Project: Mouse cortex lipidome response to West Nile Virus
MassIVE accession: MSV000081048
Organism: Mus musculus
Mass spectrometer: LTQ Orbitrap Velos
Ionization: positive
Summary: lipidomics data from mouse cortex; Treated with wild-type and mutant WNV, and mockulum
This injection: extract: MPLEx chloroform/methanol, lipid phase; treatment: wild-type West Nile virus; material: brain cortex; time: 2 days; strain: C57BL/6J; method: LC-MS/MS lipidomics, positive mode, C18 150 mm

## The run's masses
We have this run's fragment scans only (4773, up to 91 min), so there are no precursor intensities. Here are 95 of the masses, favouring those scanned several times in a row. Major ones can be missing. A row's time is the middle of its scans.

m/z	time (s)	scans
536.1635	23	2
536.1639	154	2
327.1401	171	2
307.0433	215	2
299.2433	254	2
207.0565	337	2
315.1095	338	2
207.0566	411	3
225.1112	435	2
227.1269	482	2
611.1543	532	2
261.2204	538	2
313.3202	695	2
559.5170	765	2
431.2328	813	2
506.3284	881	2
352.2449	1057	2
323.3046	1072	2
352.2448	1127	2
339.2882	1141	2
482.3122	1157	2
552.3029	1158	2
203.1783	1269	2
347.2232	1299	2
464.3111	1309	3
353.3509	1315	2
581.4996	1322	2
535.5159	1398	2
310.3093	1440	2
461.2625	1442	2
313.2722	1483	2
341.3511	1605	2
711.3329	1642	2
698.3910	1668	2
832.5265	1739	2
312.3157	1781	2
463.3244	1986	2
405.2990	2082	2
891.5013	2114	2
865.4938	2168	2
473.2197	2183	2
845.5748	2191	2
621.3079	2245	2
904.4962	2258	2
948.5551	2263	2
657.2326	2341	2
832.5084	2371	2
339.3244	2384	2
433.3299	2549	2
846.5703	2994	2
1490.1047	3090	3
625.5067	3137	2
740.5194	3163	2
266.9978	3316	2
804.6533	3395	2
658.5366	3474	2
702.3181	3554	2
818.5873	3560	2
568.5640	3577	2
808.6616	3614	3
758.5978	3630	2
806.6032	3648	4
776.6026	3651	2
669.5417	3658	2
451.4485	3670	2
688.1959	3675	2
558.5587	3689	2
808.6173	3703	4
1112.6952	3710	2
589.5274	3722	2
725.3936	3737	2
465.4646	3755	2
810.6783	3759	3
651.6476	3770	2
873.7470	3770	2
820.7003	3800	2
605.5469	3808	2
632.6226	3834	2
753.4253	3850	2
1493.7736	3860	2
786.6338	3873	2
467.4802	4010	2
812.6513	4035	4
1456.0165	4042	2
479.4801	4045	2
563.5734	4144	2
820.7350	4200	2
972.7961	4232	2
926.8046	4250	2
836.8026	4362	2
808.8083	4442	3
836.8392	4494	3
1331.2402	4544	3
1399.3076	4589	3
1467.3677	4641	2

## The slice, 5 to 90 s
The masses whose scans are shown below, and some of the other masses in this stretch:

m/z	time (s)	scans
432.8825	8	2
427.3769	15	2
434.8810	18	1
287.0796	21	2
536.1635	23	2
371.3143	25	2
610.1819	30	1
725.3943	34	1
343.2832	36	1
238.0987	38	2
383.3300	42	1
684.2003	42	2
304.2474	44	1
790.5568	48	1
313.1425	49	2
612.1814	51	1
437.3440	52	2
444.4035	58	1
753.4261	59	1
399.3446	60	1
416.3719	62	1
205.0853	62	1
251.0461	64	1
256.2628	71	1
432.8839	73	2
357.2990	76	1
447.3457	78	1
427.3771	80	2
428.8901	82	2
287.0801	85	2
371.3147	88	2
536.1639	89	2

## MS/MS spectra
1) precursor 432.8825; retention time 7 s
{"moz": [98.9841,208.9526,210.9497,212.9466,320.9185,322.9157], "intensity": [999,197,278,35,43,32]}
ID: Likely inorganic or metal-containing ion. Confidence 0.80.

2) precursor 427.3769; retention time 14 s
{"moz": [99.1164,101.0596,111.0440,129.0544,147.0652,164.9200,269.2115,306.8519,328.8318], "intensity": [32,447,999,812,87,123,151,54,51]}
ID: Ion C26H51O4+, likely [M+H]+ of C26H50O4; structure open. Confidence 0.98. Class: Fatty Acyls.
Peak assignments:
- m/z 269.2115 C16H29O3+
- m/z 147.0652 C6H11O4+
- m/z 129.0544 C6H9O3+
- m/z 111.0440 C6H7O2+
- m/z 101.0596 C5H9O2+
Chance of each structure for C26H50O4 [M+H]+:
- 21% bis(8-methylnonyl) hexanedioate, CC(C)CCCCCCCOC(=O)CCCCC(=O)OCCCCCCCC(C)C
- 8% didecyl hexanedioate, CCCCCCCCCCOC(=O)CCCCC(=O)OCCCCCCCCCC
- 3% bis(5-methyl-2-propan-2-ylhexyl) hexanedioate, CC(C)CCC(COC(=O)CCCCC(=O)OCC(CCC(C)C)C(C)C)C(C)C
- 68% something else

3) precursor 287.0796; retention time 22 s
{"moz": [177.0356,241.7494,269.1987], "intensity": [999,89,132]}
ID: Ion formula probably C10H15N4O4S+. This scan alone may not settle the call. Confidence 0.69.
Peak assignments:
- m/z 177.0356 C8H7N3S+•

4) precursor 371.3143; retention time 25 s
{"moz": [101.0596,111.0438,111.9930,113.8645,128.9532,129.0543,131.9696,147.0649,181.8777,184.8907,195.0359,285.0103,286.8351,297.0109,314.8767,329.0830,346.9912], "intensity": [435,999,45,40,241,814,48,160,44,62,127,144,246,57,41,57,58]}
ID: Likely Di(2-ethylhexyl) adipate, CCCCC(CC)COC(=O)CCCCC(=O)OCC(CC)CCCC (C22H42O4, [M+H]+). This scan alone may not settle the call. Confidence 0.70.
Peak assignments:
- m/z 147.0649 C6H11O4+
- m/z 129.0543 C6H9O3+
- m/z 111.0438 C6H7O2+
- m/z 101.0596 C5H9O2+
Chance of each structure for C22H42O4 [M+H]+:
- 70% Di(2-ethylhexyl) adipate, CCCCC(CC)COC(=O)CCCCC(=O)OCC(CC)CCCC
- 6% Dioctyl adipate, CCCCCCCCOC(=O)CCCCC(=O)OCCCCCCCC
- 24% something else

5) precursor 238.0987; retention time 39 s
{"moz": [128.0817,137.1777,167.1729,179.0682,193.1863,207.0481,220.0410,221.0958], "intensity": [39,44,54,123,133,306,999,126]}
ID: Ion formula C13H17ClNO+; adduct and structure open. This scan alone may not settle the call. Some main peaks are unassigned, so the spectrum may be mixed.

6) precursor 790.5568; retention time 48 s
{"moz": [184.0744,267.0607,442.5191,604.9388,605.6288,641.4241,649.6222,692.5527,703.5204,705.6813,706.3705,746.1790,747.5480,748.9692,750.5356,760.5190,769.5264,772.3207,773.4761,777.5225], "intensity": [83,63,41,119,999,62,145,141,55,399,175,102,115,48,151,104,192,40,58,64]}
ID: Ion formula probably C42H81NO10P+.

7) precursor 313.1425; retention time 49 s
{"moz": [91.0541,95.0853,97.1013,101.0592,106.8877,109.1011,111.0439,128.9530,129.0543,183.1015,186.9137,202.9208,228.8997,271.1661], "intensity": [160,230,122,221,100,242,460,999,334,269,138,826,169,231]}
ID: Ion formula probably C19H21O4+. This scan alone may not settle the call.

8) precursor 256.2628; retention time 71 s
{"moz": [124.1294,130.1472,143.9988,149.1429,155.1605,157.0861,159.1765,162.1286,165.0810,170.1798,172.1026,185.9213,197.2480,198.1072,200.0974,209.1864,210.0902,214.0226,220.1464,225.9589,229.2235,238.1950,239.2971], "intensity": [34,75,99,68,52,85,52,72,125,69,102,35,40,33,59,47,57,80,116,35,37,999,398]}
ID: Ion formula probably C16H34NO+. This scan alone may not settle the call.

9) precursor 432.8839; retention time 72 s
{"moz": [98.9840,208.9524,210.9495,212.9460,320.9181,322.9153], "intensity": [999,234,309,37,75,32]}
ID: Likely inorganic or metal-containing ion. Confidence 0.80.

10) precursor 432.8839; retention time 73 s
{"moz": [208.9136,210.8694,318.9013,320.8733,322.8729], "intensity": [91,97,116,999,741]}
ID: Likely inorganic or metal-containing ion. This scan alone may not settle the call. Confidence 0.78.

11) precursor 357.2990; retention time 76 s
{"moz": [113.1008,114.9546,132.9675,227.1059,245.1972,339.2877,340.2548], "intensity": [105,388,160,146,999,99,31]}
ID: Ion formula C21H41O4+; adduct and structure open. This scan alone may not settle the call. Some main peaks are unassigned, so the spectrum may be mixed.

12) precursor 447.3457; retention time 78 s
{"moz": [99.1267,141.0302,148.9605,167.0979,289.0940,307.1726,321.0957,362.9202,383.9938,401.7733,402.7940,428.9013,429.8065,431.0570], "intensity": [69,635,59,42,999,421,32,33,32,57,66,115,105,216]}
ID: Ion formula probably C28H47O4+. This scan alone may not settle the call. Some main peaks are unassigned, so the spectrum may be mixed.

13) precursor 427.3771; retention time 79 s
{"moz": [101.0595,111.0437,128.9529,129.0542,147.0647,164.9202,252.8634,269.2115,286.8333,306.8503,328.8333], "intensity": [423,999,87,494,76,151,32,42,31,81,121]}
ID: Ion C26H51O4+, likely [M+H]+ of C26H50O4; structure open. Confidence 0.97.
Peak assignments:
- m/z 269.2115 C16H29O3+
- m/z 147.0647 C6H11O4+
- m/z 129.0542 C6H9O3+
- m/z 111.0437 C6H7O2+
- m/z 101.0595 C5H9O2+
Chance of each structure for C26H50O4 [M+H]+:
- 21% bis(8-methylnonyl) hexanedioate, CC(C)CCCCCCCOC(=O)CCCCC(=O)OCCCCCCCC(C)C
- 8% didecyl hexanedioate, CCCCCCCCCCOC(=O)CCCCC(=O)OCCCCCCCCCC
- 3% bis(5-methyl-2-propan-2-ylhexyl) hexanedioate, CC(C)CCC(COC(=O)CCCCC(=O)OCC(CCC(C)C)C(C)C)C(C)C
- 68% something else

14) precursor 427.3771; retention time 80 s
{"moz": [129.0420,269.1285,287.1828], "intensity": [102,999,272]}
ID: Ion formula C26H51O4+; adduct and structure open. This scan alone may not settle the call. Some main peaks are unassigned, so the spectrum may be mixed.

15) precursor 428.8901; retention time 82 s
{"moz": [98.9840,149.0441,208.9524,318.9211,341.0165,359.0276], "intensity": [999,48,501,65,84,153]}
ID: [M+H]+ of C9H15Cl6O4P; probably Tris(1,3-dichloro-2-propyl) phosphate, O=P(OC(CCl)CCl)(OC(CCl)CCl)OC(CCl)CCl or a near isomer. Confidence 0.77.
Peak assignments:
- m/z 208.9524 C3H8Cl2O4P+
Chance of each structure for C9H15Cl6O4P [M+H]+:
- 40% Tris(1,3-dichloro-2-propyl) phosphate, O=P(OC(CCl)CCl)(OC(CCl)CCl)OC(CCl)CCl
- 60% something else

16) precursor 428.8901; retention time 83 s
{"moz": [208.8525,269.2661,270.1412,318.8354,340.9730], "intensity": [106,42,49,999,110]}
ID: Likely inorganic or metal-containing ion. Confidence 0.80.

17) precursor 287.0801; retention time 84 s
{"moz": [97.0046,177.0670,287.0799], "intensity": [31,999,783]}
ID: Ion formula probably C9H21O6P2+. Confidence 0.67.
Peak assignments:
- m/z 287.0799 precursor
- m/z 177.0670 C7H14O3P+
Chance of each structure for C9H20O6P2 [M+H]+:
- 29% CCC1(COP(C)(=O)OC)COP(C)(=O)OC1
- 71% something else

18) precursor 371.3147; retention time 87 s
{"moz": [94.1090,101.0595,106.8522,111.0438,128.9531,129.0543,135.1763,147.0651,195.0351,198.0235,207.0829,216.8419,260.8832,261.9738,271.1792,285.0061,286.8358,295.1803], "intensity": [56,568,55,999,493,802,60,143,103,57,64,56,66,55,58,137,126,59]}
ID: [M+H]+ of C22H42O4; best candidate, uncertain: Di(2-ethylhexyl) adipate, CCCCC(CC)COC(=O)CCCCC(=O)OCC(CC)CCCC. This scan alone may not settle the call. Confidence 0.52.
Peak assignments:
- m/z 147.0651 C6H11O4+
- m/z 129.0543 C6H9O3+
- m/z 111.0438 C6H7O2+
- m/z 101.0595 C5H9O2+
Chance of each structure for C22H42O4 [M+H]+:
- 52% Di(2-ethylhexyl) adipate, CCCCC(CC)COC(=O)CCCCC(=O)OCC(CC)CCCC
- 9% Dioctyl adipate, CCCCCCCCOC(=O)CCCCC(=O)OCCCCCCCC
- 39% something else

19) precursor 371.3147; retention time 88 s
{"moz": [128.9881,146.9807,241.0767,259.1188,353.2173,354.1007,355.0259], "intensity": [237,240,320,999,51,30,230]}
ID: Ion formula probably C22H43O4+. This scan alone may not settle the call. Some main peaks are unassigned, so the spectrum may be mixed.

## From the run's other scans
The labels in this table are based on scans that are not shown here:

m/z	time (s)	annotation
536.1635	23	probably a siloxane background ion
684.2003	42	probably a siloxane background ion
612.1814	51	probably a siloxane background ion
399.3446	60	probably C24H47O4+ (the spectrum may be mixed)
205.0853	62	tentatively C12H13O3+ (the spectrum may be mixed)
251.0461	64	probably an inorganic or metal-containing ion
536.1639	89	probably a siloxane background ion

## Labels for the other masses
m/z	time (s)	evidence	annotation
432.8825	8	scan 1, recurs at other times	probably an inorganic or metal-containing ion (perhaps background, or a peak's tail)
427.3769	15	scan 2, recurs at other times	probably C26H50O4 [M+H]+ (perhaps background, or a peak's tail)
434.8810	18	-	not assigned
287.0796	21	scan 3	tentatively C10H15N4O4S+
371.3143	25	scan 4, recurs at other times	likely Di(2-ethylhexyl) adipate, C22H42O4 [M+H]+, usually a lab contaminant (perhaps background, or a peak's tail)
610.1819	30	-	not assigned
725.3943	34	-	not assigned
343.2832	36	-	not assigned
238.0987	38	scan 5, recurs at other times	probably C13H17ClNO+ (the spectrum may be mixed) (perhaps background, or a peak's tail)
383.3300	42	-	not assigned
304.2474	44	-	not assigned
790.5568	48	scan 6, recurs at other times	tentatively C42H81NO10P+ (perhaps background, or a peak's tail)
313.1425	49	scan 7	tentatively C19H21O4+
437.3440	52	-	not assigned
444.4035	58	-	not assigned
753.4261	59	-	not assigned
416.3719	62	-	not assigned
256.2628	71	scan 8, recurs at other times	tentatively C16H34NO+ (perhaps background, or a peak's tail)
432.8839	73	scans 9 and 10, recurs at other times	probably an inorganic or metal-containing ion (perhaps background, or a peak's tail)
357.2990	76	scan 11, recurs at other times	probably C21H41O4+ (the spectrum may be mixed) (perhaps background, or a peak's tail)
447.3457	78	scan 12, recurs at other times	tentatively C28H47O4+ (the spectrum may be mixed) (perhaps background, or a peak's tail)
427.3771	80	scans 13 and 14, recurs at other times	probably C26H50O4 [M+H]+ (perhaps background, or a peak's tail)
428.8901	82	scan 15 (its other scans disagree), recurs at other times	likely Tris(1,3-dichloro-2-propyl) phosphate or an isomer, C9H15Cl6O4P [M+H]+, usually a lab contaminant (perhaps background, or a peak's tail)
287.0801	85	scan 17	tentatively C9H21O6P2+
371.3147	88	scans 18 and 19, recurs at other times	tentatively Di(2-ethylhexyl) adipate, C22H42O4 [M+H]+, usually a lab contaminant (perhaps background, or a peak's tail)